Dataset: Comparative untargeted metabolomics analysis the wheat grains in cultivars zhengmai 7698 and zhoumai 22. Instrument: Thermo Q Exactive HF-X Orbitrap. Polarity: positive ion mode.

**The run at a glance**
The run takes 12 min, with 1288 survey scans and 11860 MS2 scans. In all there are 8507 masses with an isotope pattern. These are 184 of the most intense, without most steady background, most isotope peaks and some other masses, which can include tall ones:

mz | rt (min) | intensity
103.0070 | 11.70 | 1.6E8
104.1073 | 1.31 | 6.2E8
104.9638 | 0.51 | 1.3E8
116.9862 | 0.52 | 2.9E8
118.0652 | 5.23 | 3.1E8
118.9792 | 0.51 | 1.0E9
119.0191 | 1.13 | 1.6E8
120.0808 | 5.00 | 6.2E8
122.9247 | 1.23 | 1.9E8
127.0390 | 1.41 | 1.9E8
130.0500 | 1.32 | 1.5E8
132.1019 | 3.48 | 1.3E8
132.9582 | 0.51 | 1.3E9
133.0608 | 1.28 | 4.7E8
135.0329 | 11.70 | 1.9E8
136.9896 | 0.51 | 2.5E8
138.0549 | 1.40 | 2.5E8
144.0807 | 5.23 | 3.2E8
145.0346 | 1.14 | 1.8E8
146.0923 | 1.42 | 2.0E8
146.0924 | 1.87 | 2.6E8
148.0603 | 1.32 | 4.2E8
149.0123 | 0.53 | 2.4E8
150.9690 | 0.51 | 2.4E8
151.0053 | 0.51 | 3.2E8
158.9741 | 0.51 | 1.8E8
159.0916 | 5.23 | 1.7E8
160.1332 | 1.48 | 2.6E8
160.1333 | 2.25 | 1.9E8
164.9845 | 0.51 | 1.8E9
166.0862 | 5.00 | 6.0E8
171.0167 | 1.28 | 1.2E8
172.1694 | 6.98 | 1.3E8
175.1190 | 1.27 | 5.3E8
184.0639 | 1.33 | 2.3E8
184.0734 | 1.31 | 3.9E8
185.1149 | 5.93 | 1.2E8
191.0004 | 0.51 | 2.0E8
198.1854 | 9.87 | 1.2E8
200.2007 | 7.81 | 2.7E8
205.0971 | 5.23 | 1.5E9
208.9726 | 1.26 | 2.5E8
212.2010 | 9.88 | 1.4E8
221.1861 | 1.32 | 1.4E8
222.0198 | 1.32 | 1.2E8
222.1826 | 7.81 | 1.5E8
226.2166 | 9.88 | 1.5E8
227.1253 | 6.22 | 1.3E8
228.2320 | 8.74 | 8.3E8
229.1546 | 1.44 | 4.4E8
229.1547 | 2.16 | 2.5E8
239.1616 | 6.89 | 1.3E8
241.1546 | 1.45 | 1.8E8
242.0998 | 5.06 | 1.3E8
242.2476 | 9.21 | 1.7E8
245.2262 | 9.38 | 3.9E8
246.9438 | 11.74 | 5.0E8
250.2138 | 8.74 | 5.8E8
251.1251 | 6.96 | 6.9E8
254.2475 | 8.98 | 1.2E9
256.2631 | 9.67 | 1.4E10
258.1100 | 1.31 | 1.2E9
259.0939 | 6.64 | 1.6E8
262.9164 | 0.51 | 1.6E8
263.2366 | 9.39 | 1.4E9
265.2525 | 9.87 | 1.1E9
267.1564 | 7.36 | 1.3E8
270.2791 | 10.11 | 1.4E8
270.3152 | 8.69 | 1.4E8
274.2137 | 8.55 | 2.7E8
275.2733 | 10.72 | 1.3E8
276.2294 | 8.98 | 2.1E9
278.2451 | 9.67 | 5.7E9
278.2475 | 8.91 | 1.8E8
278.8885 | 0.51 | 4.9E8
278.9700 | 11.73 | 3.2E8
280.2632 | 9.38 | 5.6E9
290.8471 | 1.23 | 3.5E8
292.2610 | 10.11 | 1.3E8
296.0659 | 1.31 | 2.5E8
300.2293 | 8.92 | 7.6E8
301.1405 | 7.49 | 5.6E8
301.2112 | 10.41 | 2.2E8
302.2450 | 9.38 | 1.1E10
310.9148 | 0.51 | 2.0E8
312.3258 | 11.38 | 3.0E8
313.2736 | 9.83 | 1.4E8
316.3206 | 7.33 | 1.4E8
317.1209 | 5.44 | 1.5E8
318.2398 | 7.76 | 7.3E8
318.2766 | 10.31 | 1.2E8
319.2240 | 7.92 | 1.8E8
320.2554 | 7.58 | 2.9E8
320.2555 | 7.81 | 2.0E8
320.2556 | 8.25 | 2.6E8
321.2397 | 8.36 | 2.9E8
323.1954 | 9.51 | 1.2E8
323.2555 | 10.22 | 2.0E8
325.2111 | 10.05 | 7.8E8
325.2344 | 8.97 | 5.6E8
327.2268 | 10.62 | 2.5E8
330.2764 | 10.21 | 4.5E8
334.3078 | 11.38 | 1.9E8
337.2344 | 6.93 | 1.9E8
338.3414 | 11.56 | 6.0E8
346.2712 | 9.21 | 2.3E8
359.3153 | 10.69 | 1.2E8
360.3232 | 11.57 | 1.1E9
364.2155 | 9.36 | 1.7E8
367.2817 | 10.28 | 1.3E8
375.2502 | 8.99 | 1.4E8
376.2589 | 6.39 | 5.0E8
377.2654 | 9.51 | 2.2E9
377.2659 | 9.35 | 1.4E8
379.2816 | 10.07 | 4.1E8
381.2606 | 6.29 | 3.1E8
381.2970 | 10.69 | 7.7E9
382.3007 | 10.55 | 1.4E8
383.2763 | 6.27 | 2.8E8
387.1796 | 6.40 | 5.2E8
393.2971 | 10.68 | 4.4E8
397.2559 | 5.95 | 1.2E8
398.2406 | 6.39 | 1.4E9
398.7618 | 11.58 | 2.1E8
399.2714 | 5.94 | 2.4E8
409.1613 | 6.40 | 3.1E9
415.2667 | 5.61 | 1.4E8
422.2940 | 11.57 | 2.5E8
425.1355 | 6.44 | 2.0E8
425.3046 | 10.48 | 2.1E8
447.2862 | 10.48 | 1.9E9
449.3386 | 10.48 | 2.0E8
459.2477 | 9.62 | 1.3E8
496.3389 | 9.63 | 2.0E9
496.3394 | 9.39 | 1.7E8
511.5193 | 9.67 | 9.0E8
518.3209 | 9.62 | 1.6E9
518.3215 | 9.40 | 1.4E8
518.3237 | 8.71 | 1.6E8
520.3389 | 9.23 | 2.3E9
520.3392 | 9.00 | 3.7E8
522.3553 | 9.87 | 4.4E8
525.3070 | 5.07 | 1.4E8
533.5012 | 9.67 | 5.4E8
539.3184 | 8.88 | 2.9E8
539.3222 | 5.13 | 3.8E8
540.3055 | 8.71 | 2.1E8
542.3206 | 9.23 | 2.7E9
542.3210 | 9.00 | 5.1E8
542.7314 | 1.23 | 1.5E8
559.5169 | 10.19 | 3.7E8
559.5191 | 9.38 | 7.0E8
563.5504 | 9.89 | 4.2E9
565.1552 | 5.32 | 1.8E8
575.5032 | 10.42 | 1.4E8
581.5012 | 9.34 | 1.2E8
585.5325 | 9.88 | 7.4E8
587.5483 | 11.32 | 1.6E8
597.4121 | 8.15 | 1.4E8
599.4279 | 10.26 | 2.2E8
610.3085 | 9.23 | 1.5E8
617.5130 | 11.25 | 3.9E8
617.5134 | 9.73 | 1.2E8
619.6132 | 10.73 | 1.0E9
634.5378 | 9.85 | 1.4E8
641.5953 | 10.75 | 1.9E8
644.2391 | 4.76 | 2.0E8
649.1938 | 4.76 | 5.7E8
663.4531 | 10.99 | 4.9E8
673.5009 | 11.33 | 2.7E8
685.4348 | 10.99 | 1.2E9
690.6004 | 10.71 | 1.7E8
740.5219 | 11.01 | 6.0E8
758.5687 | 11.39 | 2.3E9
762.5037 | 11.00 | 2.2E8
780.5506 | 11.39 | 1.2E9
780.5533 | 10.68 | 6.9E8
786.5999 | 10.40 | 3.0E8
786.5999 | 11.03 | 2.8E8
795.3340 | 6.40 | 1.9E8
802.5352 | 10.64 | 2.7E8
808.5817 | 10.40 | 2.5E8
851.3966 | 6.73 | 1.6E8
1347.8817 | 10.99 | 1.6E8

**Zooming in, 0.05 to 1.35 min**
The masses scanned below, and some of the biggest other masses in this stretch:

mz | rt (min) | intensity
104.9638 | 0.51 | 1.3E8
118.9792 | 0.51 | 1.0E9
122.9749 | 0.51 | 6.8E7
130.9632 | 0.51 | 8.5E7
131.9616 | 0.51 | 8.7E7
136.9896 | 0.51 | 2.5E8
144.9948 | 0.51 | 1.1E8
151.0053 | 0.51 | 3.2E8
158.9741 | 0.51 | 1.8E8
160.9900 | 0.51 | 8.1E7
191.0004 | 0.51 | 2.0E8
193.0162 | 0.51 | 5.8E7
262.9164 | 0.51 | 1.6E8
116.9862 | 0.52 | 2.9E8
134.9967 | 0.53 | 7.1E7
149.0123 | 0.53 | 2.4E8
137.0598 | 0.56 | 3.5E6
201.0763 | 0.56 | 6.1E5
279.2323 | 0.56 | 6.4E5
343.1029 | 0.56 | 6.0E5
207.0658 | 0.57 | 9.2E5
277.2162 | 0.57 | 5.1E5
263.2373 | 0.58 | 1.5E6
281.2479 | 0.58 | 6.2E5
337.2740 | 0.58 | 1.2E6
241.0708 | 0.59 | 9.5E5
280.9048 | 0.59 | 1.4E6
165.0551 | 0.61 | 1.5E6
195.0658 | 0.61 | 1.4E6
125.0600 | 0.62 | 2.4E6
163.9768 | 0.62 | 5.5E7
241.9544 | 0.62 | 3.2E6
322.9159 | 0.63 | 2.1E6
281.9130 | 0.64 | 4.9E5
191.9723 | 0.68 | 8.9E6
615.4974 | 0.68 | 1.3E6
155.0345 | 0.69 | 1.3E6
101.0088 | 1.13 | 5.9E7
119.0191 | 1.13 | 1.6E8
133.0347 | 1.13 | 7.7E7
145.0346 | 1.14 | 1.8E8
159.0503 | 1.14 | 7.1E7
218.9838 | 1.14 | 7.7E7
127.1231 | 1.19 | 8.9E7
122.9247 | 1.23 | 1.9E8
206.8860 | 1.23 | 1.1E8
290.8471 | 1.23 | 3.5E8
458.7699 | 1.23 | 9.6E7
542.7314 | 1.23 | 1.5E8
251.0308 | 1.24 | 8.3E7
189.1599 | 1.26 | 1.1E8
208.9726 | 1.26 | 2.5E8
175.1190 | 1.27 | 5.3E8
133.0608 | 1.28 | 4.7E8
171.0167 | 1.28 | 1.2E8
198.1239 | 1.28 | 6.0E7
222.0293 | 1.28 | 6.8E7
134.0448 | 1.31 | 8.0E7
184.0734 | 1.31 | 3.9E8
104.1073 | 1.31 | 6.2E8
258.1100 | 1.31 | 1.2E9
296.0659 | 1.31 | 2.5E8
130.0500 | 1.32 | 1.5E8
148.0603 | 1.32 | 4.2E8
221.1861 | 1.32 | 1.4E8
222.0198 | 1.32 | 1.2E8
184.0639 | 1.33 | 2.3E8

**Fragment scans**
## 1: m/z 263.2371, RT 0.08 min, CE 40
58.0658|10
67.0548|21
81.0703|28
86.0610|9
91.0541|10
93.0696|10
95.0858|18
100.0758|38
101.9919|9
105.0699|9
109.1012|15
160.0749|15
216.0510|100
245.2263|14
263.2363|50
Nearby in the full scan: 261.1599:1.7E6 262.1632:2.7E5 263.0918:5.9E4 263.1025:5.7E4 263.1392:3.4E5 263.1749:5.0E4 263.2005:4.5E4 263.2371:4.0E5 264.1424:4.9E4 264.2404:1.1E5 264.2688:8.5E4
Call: The ion is C18H31O+. A better scan would help confirm this. The spectrum may be mixed.

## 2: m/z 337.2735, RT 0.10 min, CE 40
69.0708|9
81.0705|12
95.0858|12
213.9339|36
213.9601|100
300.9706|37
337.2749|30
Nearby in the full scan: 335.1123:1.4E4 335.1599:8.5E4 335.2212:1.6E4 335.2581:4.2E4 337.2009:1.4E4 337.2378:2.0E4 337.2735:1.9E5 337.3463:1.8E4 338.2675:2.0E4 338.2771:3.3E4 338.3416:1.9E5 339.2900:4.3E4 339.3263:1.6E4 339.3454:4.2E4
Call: Tentative composition C21H37O3+. Much of the strong signal is not assigned to this ion.

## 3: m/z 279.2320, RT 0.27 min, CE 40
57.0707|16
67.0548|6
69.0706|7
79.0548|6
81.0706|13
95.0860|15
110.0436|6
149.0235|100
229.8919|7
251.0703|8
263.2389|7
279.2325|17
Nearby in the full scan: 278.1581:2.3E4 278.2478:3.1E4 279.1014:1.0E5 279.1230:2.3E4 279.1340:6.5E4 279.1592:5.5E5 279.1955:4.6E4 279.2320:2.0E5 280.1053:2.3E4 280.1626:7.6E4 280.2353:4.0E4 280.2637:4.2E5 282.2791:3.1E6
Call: The ion is C18H31O2+. Much of the strong signal is not assigned to this ion. The spectrum may be mixed.

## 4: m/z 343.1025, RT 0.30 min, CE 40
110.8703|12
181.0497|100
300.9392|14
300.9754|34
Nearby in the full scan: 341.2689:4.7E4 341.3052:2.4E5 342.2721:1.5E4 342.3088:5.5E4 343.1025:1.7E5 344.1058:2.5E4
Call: Tentative composition C15H19O9+. (p = 0.87).
Peak formulas, by exact mass: 181.0497 C9H9O4+

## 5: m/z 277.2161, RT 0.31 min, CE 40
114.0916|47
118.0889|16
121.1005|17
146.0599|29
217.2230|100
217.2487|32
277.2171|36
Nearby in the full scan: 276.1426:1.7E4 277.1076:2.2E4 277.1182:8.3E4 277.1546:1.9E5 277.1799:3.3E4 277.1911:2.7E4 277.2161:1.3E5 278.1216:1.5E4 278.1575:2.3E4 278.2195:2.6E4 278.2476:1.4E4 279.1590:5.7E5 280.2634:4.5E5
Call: Tentative composition C18H29O2+. Another ion of the same compound would help confirm this. The spectrum may be mixed.

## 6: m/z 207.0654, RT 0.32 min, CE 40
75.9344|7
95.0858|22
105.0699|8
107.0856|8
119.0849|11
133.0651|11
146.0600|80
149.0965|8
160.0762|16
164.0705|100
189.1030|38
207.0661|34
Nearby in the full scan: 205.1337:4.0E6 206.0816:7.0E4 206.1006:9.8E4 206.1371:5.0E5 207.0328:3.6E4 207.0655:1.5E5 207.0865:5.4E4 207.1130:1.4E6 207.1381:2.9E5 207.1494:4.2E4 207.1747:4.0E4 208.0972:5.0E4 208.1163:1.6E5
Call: Tentative composition C11H11O4+. Another ion of the same compound would help confirm this. The spectrum may be mixed.

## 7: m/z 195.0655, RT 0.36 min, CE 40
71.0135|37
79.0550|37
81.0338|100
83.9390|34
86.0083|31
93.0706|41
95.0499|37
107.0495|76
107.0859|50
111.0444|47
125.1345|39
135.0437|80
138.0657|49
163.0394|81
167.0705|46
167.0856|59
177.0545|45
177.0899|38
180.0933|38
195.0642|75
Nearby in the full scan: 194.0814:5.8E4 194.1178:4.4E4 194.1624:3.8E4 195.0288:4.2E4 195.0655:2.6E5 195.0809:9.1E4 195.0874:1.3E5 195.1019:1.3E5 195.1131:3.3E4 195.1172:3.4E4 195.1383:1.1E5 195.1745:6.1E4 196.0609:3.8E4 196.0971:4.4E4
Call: C10H11O4+; most likely C10H10O4 as [M+H]+. No structure assigned. (p = 0.77) The spectrum may be mixed.
Ranked candidates for C10H10O4 [M+H]+: 0.24 Methyl 2,5-dihydroxycinnamate, COC(=O)C=Cc1cc(O)ccc1O | 0.76 something else
Peak formulas, by exact mass: 71.0135 C3H3O2+ | 79.0550 C6H7+ | 81.0338 C5H5O+ | 93.0706 C7H9+ | 95.0499 C6H7O+ | 107.0495 C7H7O+ (C3H4O3 lost) | 107.0859 C8H11+ (C2O4 lost) | 111.0444 C6H7O2+ (C4H4O2 lost) | 135.0437 C8H7O2+ (C2H4O2 lost) | 163.0394 C9H7O3+ (CH4O lost) | 167.0705 C9H11O3+ (CO lost) | 177.0545 C10H9O3+ (H2O lost) | 195.0642 C10H11O4+ precursor

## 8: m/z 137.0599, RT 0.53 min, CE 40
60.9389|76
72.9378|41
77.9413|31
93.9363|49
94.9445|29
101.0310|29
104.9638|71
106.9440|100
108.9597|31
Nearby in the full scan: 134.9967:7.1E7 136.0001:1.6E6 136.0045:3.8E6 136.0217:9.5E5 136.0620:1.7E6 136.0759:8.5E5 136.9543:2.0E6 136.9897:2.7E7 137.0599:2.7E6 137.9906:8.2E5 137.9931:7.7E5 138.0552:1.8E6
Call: The ion is C8H9O2+. Another ion of the same compound would help confirm this. Much of the strong signal is not assigned to this ion. The spectrum may be mixed.

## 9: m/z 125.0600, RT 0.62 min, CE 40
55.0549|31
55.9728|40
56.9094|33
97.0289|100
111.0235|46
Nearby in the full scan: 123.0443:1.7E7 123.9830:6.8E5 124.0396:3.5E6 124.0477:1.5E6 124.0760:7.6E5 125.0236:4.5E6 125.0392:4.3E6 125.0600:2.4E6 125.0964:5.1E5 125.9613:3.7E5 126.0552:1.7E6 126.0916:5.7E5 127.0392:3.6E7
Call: The ion is C7H9O2+. (p = 0.92).
Peak formulas, by exact mass: 55.0549 C4H7+ (C3H2O2 lost) | 97.0289 C5H5O2+ (C2H4 lost)

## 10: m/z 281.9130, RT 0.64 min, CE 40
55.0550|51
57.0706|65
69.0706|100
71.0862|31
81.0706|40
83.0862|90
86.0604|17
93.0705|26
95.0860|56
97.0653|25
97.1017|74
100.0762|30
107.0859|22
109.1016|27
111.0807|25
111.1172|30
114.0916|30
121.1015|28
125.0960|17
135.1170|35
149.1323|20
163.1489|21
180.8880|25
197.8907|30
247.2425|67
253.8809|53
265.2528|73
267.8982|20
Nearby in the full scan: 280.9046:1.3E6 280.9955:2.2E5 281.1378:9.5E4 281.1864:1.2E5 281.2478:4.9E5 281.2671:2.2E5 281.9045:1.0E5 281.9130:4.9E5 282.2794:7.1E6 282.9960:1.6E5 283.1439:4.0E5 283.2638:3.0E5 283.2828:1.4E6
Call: Low-mass fragments fit 81.0706 C6H9+, 71.0862 C5H11+, 69.0706 C5H9+, 57.0706 C4H9+, 55.0550 C4H7+. No confident formula. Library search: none. The spectrum may be mixed.

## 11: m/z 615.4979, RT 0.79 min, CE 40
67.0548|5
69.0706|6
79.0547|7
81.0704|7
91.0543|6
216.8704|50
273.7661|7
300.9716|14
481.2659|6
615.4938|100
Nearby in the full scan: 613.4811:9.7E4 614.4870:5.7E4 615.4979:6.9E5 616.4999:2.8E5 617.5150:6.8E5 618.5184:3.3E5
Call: Low-mass fragments fit 91.0543 C7H7+, 81.0704 C6H9+, 79.0547 C6H7+, 69.0706 C5H9+, 67.0548 C5H7+. No confident formula. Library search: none.

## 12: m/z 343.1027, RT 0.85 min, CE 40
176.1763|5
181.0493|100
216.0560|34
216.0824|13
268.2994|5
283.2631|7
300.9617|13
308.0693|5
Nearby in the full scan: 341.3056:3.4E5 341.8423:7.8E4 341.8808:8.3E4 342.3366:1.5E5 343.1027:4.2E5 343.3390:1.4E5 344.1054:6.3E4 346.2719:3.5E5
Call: C15H19O9+; most likely C15H18O9 as [M+H]+. No structure assigned. A better scan would help confirm this. (p = 0.88).
Peak formulas, by exact mass: 181.0493 C9H9O4+

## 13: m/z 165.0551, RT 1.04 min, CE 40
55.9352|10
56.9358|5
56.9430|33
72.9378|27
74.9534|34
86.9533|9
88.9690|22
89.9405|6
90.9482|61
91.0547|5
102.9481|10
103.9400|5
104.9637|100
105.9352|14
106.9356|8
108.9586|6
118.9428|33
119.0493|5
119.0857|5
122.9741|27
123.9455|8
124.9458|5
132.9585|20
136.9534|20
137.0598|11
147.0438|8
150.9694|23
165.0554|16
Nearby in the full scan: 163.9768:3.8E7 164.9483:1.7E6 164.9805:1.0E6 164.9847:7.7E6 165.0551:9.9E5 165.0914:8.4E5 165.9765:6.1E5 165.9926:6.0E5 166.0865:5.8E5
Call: Reads as inorganic or metal-containing ion. (p = 0.80) The spectrum may be mixed.

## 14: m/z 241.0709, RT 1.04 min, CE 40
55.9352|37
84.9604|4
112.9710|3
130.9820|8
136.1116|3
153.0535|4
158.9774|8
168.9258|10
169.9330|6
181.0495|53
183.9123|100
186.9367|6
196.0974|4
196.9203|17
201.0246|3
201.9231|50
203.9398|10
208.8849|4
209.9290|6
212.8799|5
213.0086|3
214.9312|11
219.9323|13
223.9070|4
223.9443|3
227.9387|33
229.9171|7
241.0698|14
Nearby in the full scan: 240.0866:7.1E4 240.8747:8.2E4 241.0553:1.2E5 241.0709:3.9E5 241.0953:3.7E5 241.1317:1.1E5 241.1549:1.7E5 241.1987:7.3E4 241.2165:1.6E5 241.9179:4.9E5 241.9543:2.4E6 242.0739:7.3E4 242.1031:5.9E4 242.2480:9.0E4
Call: Reads as inorganic or metal-containing ion. (p = 0.80) The spectrum may be mixed.

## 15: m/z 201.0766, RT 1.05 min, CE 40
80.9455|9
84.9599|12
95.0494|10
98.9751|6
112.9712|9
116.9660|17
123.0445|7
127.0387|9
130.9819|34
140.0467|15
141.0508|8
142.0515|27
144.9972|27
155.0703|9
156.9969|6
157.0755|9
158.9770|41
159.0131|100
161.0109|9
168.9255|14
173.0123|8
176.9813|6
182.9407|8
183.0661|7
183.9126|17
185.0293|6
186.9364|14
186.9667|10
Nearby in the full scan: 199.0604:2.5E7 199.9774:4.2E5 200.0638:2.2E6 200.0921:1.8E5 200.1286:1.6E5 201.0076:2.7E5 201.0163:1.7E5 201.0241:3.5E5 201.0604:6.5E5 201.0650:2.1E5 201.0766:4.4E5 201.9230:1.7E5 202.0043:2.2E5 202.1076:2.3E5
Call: Tentative composition C9H13O5+. Another ion of the same compound would help confirm this. Much of the strong signal is not assigned to this ion. The spectrum may be mixed.

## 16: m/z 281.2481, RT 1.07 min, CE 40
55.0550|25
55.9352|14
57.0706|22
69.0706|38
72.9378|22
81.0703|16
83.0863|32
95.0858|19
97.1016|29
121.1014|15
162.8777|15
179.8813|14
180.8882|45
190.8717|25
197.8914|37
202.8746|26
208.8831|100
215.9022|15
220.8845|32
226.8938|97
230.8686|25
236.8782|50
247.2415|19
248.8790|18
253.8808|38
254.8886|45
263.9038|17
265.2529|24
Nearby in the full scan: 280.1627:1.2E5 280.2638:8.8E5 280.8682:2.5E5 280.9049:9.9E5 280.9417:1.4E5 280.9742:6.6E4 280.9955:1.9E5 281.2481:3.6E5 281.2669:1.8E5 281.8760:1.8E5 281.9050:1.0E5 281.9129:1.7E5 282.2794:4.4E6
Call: Tentative composition C18H33O2+. Another ion of the same compound would help confirm this. Much of the strong signal is not assigned to this ion. The spectrum may be mixed.

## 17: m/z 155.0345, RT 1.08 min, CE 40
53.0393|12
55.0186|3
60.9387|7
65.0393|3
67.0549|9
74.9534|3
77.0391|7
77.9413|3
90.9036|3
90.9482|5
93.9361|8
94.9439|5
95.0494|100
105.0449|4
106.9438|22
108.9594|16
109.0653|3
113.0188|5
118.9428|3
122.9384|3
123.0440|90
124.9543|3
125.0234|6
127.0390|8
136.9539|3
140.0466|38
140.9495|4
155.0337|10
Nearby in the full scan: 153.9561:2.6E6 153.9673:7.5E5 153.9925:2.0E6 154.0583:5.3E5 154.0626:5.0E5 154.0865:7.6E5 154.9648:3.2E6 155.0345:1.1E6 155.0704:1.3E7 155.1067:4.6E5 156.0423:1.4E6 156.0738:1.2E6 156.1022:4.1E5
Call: C7H7O4+; most likely C7H6O4 as [M+H]+. No structure assigned. The spectrum may be mixed.

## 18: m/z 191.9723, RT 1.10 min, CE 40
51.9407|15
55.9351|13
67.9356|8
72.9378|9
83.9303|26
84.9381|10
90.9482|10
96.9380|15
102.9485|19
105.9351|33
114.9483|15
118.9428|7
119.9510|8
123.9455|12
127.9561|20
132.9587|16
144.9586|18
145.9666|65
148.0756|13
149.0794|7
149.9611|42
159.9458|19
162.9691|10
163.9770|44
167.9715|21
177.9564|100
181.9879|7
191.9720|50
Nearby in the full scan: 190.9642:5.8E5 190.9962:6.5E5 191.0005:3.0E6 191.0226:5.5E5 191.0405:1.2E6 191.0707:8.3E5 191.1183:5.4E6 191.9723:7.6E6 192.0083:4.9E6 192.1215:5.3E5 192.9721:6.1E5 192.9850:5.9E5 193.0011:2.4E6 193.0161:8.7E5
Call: Reads as inorganic or metal-containing ion. (p = 0.80)

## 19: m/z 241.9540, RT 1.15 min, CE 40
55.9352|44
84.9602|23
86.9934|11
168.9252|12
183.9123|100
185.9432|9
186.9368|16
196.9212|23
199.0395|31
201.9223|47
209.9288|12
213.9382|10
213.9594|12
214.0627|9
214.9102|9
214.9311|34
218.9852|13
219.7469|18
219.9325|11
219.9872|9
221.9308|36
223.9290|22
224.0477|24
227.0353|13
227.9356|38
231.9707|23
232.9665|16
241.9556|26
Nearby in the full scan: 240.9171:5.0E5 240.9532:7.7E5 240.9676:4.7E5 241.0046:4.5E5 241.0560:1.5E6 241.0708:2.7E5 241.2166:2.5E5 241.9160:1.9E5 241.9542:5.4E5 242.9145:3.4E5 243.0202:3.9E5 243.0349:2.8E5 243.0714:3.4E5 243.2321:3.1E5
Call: Reads as inorganic or metal-containing ion. (p = 0.80) The spectrum may be mixed.

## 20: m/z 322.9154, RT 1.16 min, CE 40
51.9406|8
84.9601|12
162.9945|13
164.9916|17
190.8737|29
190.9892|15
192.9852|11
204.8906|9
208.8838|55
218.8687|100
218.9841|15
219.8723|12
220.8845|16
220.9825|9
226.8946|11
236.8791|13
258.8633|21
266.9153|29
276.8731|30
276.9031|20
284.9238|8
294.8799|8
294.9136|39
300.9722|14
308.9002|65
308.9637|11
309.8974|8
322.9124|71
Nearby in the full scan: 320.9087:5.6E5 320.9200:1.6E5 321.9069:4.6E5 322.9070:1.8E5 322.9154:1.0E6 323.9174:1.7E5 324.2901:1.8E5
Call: Reads as inorganic or metal-containing ion. (p = 0.80)

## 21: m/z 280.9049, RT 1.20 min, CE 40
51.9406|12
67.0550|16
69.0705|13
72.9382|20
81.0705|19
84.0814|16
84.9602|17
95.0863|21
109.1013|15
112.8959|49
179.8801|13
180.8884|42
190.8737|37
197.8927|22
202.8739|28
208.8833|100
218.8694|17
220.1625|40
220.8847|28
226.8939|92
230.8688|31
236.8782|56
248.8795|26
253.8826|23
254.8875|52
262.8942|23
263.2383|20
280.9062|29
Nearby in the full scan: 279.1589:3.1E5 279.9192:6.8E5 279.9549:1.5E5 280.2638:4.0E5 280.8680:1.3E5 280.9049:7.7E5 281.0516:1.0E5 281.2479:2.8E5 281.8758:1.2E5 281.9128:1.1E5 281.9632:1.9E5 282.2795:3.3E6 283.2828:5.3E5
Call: Reads as inorganic or metal-containing ion. (p = 0.80) The spectrum may be mixed.

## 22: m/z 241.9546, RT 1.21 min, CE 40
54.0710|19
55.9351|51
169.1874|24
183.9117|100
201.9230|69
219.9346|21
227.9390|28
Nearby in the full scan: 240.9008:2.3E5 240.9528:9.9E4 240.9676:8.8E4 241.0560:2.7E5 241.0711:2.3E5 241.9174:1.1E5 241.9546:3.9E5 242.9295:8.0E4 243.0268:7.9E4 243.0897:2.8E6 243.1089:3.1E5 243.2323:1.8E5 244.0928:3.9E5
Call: Reads as inorganic or metal-containing ion. (p = 0.80)

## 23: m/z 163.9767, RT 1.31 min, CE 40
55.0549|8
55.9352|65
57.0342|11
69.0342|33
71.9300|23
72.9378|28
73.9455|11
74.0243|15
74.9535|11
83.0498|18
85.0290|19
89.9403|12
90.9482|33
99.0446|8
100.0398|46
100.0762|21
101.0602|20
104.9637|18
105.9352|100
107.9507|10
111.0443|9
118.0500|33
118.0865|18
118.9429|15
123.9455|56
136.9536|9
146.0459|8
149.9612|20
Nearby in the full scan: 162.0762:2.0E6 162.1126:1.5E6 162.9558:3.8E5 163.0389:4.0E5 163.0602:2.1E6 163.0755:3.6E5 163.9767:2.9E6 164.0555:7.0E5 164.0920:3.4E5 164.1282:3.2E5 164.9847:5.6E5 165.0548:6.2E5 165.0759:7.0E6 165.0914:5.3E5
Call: No confident formula. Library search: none.

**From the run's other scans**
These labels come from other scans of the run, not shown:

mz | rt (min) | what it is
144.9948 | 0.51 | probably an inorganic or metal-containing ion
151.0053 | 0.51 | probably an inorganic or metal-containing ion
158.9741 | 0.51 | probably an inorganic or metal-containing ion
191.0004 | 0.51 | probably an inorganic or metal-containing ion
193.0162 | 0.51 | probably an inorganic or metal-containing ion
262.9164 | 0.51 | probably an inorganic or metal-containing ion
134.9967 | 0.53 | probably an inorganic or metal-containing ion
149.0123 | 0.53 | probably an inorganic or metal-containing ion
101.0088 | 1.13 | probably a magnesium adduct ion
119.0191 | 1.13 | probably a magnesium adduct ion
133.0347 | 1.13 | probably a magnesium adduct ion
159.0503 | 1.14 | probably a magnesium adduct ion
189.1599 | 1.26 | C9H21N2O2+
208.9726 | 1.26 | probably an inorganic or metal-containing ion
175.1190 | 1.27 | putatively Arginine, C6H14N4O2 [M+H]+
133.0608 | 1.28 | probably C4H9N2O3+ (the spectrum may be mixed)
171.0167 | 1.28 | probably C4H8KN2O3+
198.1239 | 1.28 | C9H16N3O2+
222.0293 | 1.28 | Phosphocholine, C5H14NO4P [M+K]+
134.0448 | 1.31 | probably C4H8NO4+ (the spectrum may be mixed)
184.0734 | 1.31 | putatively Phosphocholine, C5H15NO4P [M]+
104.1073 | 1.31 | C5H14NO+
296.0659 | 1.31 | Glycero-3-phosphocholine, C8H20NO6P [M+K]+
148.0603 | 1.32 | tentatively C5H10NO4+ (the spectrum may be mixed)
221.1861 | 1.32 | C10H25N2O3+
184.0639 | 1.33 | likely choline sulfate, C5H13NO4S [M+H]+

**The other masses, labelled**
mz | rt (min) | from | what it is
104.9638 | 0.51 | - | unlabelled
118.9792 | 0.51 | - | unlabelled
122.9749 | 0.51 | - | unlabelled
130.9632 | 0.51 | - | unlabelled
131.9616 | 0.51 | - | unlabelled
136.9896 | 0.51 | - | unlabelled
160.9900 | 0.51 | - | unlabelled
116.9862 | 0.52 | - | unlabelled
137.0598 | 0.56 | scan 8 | probably C8H9O2+ (the spectrum may be mixed)
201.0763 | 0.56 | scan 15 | tentatively C9H13O5+ (the spectrum may be mixed)
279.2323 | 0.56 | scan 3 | probably C18H31O2+ (the spectrum may be mixed)
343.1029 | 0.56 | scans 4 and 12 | probably C15H18O9 [M+H]+
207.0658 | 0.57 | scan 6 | tentatively C11H11O4+ (the spectrum may be mixed)
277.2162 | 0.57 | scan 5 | tentatively C18H29O2+ (the spectrum may be mixed)
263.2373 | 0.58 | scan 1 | probably C18H31O+ (the spectrum may be mixed)
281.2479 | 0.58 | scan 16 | tentatively C18H33O2+ (the spectrum may be mixed)
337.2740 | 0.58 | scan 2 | tentatively C21H37O3+ (the spectrum may be mixed)
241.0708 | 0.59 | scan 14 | probably an inorganic or metal-containing ion
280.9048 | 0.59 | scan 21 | probably an inorganic or metal-containing ion
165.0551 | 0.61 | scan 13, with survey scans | probably an isotope peak of 163.0603
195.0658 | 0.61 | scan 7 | probably C10H10O4 [M+H]+ (the spectrum may be mixed)
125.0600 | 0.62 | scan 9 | C7H9O2+
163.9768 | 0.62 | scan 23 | unlabelled
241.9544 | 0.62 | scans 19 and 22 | probably an inorganic or metal-containing ion
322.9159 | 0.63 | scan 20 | probably an inorganic or metal-containing ion
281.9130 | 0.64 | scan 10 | unlabelled
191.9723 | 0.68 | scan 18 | probably an inorganic or metal-containing ion
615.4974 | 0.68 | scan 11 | unlabelled
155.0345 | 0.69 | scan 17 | probably C7H6O4 [M+H]+ (the spectrum may be mixed)
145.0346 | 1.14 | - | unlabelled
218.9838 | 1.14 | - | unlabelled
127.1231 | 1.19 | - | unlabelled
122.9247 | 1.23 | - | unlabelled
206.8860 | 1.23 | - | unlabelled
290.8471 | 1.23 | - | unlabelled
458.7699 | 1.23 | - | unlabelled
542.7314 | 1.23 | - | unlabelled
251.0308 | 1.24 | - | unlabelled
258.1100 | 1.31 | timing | probably [M+H]+ of the molecule that gives 296.0659 (Glycero-3-phosphocholine)
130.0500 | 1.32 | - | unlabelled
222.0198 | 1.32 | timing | probably [M+K]+ of the molecule that gives 184.0639 (likely choline sulfate)

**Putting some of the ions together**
- At 1.31 min, 2 masses probably come from one molecule, Glycero-3-phosphocholine (C8H20NO6P): 296.0659 [M+K]+ and 258.1100 [M+H]+.
- At 1.33 min, 2 masses probably come from one molecule, likely choline sulfate (C5H13NO4S): 184.0639 [M+H]+ and 222.0198 [M+K]+.